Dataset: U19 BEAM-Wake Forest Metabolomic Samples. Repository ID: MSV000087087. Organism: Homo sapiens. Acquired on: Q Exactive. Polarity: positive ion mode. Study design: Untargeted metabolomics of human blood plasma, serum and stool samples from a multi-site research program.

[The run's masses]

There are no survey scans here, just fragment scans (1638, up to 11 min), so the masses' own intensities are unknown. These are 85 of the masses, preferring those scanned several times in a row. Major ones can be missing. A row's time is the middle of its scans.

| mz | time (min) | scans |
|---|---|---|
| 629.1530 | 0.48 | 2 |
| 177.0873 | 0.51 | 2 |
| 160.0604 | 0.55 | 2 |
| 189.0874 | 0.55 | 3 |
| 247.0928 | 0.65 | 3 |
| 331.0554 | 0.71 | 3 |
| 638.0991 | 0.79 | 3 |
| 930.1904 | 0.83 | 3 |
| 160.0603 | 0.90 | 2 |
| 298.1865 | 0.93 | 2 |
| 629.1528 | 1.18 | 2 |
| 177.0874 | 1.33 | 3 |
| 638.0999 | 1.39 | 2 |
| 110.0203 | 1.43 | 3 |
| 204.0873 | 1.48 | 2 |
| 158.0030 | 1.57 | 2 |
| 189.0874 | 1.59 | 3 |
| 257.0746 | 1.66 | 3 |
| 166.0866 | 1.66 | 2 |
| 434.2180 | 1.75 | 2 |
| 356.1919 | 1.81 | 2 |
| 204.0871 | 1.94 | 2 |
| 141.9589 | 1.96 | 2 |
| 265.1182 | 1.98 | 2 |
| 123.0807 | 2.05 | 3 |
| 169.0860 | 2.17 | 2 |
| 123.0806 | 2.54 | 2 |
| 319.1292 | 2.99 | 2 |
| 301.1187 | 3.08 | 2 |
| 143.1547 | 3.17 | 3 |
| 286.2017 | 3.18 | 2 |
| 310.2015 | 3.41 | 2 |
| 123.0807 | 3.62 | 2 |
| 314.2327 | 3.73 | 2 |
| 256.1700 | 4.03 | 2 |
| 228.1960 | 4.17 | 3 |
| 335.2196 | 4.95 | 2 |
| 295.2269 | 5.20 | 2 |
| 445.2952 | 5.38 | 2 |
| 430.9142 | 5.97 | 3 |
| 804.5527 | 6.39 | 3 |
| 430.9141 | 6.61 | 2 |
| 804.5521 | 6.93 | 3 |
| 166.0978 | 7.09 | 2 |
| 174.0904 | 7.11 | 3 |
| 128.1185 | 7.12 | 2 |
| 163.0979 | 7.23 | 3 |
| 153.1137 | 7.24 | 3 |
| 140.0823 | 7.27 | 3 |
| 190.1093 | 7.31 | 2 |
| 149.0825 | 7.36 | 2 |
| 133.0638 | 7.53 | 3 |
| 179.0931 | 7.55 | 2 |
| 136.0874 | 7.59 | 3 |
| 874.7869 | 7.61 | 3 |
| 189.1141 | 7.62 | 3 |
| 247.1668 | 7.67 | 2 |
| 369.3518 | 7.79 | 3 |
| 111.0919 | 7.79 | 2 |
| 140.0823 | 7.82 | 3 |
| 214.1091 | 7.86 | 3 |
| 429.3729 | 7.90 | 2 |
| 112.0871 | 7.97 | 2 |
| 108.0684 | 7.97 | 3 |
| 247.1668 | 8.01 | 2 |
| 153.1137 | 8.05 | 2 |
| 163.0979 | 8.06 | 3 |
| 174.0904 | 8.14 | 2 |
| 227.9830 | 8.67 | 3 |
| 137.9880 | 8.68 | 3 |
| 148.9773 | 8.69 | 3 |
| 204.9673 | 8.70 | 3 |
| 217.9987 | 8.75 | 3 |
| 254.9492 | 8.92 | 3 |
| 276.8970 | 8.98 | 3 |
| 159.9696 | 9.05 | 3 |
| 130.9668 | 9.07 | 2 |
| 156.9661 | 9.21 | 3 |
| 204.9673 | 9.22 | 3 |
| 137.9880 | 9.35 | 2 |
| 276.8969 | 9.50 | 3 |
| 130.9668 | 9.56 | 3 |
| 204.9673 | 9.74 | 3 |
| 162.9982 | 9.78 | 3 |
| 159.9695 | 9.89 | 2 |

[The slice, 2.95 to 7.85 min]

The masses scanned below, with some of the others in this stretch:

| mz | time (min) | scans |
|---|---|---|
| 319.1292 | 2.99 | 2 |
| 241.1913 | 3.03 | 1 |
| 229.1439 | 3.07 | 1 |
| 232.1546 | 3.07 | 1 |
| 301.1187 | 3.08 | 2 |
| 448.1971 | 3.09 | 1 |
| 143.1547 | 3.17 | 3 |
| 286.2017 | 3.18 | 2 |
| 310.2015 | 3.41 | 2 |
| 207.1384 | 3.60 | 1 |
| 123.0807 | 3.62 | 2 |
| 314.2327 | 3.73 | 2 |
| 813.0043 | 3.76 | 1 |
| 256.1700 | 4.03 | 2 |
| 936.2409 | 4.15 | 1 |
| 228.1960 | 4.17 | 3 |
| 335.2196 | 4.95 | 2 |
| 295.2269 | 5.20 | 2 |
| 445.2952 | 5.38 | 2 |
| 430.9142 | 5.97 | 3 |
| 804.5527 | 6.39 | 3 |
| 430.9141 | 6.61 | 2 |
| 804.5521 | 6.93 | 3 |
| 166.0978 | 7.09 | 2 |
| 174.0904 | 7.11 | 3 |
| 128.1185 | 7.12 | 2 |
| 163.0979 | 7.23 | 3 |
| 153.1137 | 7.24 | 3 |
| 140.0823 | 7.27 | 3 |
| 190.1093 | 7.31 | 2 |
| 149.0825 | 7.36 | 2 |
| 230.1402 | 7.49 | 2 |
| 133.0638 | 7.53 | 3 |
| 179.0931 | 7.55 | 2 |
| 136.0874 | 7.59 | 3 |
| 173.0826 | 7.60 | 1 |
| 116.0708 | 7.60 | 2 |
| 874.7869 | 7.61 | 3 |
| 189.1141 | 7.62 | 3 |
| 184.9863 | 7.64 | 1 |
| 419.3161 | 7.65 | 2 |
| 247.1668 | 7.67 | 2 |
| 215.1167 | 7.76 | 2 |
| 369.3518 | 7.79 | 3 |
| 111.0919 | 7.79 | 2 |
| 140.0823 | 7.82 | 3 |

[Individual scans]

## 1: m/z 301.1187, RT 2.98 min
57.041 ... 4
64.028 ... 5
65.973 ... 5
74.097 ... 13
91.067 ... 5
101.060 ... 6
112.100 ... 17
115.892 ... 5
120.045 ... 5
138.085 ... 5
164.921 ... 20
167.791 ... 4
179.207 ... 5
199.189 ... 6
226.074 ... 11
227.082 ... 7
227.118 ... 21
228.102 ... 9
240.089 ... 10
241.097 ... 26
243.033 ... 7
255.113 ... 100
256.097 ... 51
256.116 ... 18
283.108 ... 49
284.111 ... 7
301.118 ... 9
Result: Assigned product ions: 283.108 C16H15N2O3+, 256.097 C15H14NO3+, 255.113 C15H15N2O2+. Likely formula C16H16N2O4 ([M+H]+, ion C16H17N2O4+). Confidence 0.88.
Candidates for C16H16N2O4 [M+H]+, with the chance of each:
  CCc1cc(=O)n(C)c2c1C(=O)C1=C(NC(O)C=C1C)C2=O 0.07
  CCN1C2=C(C(=O)c3c(C)cc(=O)[nH]c3C2=O)C(C)=CC1O 0.04
  none of these 0.89

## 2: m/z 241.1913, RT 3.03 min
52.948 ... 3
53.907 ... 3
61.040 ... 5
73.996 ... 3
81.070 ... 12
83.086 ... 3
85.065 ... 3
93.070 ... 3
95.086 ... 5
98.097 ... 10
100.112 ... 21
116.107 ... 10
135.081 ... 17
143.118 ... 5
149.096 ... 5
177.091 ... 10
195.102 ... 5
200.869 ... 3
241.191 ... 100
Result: Fragments: 100.112 C6H14N+, 98.097 C6H12N+, 81.070 C6H9+. Ion formula probably C13H25N2O2+. Confidence 0.68.

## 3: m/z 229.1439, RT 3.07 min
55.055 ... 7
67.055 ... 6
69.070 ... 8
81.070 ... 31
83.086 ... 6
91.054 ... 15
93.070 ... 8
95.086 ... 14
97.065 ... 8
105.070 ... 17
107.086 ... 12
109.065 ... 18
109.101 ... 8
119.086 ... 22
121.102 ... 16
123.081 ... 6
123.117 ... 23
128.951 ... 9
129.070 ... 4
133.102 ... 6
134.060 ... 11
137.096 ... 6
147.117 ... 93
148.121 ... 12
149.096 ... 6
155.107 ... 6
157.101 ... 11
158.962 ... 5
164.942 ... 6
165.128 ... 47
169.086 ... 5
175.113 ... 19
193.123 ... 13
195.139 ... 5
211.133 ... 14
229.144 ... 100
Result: Fragments: 175.113 C12H15O+, 165.128 C11H17O+, 147.117 C11H15+, 123.117 C9H15+, 119.086 C9H11+, 81.070 C6H9+. C12H20O4, [M+H]+: FA 12:2;O2 or an isomer (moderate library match).

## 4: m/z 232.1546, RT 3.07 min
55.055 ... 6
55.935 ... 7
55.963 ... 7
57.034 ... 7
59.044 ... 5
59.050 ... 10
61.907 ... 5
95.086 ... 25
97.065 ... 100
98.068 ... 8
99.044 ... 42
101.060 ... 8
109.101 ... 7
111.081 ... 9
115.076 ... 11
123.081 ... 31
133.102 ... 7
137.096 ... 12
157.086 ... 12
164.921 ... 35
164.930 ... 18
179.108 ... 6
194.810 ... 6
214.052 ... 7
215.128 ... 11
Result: Likely formula C11H18O4 ([M+NH4]+, ion C11H22NO4+). Confidence 0.91.

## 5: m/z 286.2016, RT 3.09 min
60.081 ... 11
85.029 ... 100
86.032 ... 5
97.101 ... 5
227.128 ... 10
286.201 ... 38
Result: Assigned ions: 227.128 C12H19O4+, 97.101 C7H13+, 85.029 C4H5O2+, 60.081 C3H10N+. Ion formula C15H28NO4+; adduct and structure open. Confidence 1.00.

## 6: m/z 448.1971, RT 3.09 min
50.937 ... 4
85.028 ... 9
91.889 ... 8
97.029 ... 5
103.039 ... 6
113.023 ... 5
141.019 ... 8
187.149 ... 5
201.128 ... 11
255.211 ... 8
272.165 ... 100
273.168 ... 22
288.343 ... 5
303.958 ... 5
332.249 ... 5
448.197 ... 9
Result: Likely formula C23H29NO8 ([M+H]+, ion C23H30NO8+). Confidence 0.83.

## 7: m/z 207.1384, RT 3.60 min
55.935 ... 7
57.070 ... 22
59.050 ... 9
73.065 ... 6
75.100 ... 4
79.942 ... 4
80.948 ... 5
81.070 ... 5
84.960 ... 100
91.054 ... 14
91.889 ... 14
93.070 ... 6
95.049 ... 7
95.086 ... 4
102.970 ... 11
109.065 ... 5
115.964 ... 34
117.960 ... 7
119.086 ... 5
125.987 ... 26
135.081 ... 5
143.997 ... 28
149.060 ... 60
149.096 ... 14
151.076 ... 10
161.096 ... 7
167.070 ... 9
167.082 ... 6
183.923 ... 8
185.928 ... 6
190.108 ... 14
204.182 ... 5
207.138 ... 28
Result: Ion formula probably C13H19O2+. A better scan would help confirm this. Much of the strong signal is not assigned to this ion.

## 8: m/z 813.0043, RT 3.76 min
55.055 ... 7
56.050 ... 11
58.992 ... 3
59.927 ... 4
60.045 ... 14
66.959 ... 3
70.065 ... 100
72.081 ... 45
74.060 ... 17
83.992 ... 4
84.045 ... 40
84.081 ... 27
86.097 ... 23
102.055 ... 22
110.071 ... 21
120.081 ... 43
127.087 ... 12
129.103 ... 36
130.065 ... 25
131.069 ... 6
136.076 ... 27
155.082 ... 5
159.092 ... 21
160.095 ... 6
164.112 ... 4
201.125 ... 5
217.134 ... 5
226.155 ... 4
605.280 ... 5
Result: Small ions: 129.103 C6H13N2O+, 120.081 C8H10N+, 84.045 C4H6NO+, 72.081 C4H10N+, 70.065 C4H8N+. Commonly read as 120.081 (phenylalanine immonium), 84.045 (glutamate or glutamine fragment), 70.065 (proline immonium), though other structures fit.

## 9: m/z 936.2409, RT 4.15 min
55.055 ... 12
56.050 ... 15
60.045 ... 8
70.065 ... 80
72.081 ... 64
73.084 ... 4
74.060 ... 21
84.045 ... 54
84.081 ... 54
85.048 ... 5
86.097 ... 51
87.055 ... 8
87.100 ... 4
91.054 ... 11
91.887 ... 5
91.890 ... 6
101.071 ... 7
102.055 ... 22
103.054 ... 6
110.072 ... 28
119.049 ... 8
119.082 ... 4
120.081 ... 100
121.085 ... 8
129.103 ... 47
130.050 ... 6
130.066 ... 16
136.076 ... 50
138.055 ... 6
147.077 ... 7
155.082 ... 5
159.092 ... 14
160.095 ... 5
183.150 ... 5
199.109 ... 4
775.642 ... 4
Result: Small ions: 120.081 C8H10N+, 84.081 C5H10N+, 84.045 C4H6NO+, 72.081 C4H10N+, 70.065 C4H8N+. Commonly read as 120.081 (phenylalanine immonium), 84.081 (lysine or pipecolate immonium), 84.045 (glutamate or glutamine fragment), though other structures fit.

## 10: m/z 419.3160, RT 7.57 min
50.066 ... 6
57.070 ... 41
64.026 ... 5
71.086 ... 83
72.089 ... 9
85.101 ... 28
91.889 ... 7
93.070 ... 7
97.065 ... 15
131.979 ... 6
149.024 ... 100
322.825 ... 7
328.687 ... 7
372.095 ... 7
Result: Candidate ion formulas, none certain: C26H43O4+, score 0.88. Assuming C26H43O4+: fragments: 149.024 C8H5O3+, 85.101 C6H13+, 71.086 C5H11+, 57.070 C4H9+.

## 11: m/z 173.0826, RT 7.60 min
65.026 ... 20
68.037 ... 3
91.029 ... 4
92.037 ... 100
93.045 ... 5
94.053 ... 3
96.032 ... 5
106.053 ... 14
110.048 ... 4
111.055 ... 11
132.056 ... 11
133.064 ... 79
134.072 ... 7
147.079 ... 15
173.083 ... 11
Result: Ion formula probably C9H9N4+. May be an in-source fragment. Confidence 0.77.

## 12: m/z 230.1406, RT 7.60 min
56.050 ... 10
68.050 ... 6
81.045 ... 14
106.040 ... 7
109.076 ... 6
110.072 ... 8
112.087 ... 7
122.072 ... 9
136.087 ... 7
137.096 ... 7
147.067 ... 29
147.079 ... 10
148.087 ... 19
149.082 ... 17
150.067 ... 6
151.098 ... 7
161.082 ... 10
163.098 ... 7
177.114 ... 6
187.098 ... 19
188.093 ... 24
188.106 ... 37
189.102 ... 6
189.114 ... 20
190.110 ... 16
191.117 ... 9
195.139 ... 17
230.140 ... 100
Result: Ion formula probably C12H16N5+. A better scan would help confirm this. Confidence 0.74.

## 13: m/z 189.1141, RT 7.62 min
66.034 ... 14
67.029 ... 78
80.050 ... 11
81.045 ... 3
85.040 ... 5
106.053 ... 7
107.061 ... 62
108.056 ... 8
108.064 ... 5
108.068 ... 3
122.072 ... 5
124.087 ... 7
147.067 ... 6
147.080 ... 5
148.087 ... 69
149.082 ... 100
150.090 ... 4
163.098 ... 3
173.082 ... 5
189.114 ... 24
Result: Ion formula probably C10H13N4+. A better scan would help confirm this. Confidence 0.86.

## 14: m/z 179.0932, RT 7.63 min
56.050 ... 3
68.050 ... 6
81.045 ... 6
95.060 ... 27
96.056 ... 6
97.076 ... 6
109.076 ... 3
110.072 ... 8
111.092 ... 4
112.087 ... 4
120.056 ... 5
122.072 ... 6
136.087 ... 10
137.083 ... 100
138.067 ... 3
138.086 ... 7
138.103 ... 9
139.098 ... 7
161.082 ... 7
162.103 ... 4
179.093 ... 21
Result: Peaks explained: 161.082 C8H9N4+, 137.083 C6H9N4+, 136.087 C7H10N3+, 110.072 C5H8N3+, 97.076 C5H9N2+, 95.060 C5H7N2+. Likely formula C8H10N4O ([M+H]+, ion C8H11N4O+). Confidence 0.84.

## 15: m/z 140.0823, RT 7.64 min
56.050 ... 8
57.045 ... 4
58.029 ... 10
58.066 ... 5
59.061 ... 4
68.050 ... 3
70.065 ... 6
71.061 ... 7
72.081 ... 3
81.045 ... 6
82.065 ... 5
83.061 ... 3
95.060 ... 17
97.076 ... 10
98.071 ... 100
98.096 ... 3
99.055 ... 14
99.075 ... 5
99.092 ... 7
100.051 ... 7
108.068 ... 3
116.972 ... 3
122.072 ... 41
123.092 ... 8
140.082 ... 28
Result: Fragments: 122.072 C6H8N3+, 99.055 C4H7N2O+, 98.071 C4H8N3+, 97.076 C5H9N2+, 95.060 C5H7N2+, 58.029 C2H4NO+. Likely formula C6H9N3O ([M+H]+, ion C6H10N3O+). Confidence 0.85.

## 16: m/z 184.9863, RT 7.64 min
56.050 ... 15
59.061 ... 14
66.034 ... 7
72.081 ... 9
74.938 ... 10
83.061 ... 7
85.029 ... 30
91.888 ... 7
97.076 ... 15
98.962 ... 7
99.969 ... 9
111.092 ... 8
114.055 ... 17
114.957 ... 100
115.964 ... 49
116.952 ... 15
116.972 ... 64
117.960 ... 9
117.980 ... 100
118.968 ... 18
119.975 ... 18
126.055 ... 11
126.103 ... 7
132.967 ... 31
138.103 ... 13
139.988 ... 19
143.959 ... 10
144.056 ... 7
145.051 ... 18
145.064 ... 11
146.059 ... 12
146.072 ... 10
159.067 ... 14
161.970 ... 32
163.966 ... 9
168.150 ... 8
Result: Reads as inorganic or metal-containing ion. A better scan would help confirm this. Confidence 0.78.

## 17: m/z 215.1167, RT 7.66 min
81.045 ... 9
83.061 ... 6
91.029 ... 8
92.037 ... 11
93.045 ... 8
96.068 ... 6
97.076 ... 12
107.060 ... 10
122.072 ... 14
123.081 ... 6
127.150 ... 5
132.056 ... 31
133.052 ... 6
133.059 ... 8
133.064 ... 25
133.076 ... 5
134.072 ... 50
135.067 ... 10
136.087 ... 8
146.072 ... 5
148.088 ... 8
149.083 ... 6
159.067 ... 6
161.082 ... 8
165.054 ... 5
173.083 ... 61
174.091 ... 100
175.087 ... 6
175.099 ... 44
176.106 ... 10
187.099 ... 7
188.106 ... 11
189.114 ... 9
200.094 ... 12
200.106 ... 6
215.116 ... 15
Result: Neutral losses: HCN to 188.106. Small ions: 173.083 C9H9N4+, 161.082 C8H9N4+, 107.060 C6H7N2+, 97.076 C5H9N2+, 81.045 C4H5N2+.

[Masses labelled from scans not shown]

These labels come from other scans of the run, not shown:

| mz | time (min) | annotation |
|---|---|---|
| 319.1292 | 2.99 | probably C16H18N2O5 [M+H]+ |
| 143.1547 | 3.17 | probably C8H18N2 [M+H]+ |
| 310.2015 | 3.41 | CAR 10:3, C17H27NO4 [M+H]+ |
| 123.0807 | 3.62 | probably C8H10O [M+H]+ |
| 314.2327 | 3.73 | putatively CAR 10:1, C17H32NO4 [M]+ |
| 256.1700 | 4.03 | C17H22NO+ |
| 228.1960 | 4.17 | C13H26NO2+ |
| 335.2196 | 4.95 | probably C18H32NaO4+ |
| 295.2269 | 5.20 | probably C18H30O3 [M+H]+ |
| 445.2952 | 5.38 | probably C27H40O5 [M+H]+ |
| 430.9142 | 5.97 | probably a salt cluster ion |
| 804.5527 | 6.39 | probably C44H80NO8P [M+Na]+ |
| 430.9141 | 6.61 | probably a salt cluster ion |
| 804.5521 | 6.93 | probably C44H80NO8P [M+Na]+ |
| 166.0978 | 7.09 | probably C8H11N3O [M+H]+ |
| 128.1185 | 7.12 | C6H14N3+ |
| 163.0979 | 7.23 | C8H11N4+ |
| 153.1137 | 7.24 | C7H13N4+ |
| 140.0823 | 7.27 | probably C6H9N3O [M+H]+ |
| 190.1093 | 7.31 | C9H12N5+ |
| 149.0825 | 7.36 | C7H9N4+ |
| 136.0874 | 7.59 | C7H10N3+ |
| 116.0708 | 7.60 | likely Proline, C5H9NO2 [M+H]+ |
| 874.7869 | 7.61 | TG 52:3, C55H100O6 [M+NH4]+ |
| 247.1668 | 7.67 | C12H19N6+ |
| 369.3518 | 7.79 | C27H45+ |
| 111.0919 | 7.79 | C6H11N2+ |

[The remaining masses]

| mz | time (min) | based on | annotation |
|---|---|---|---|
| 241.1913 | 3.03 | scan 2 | tentatively C13H25N2O2+ |
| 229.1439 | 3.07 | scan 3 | tentatively FA 12:2;O2 or an isomer, C12H20O4 [M+H]+ |
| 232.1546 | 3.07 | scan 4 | probably C11H18O4 [M+NH4]+ |
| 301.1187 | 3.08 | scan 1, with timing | probably [M+H-H2O]+ of the molecule that gives 319.1292 (C16H18N2O5) |
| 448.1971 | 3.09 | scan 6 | probably C23H29NO8 [M+H]+ |
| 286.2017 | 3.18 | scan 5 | C15H28NO4+ |
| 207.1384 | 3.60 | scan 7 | tentatively C13H19O2+ (the spectrum may be mixed) |
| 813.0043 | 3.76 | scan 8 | no label |
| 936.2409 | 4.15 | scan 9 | no label |
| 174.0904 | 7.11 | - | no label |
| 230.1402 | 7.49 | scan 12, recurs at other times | tentatively C12H16N5+ (perhaps background, or a peak's tail) |
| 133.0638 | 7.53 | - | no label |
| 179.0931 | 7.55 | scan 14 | probably C8H10N4O [M+H]+ |
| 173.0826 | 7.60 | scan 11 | tentatively C9H9N4+ |
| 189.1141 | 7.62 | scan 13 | tentatively C10H13N4+ |
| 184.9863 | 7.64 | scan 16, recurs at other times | probably an inorganic or metal-containing ion (perhaps background, or a peak's tail) |
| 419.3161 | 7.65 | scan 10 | no label |
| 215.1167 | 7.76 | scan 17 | no label |
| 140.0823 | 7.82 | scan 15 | probably C6H9N3O [M+H]+ |

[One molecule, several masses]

- At 2.99 min, 2 masses probably come from one molecule, C16H18N2O5: 319.1292 [M+H]+ and 301.1187 [M+H-H2O]+.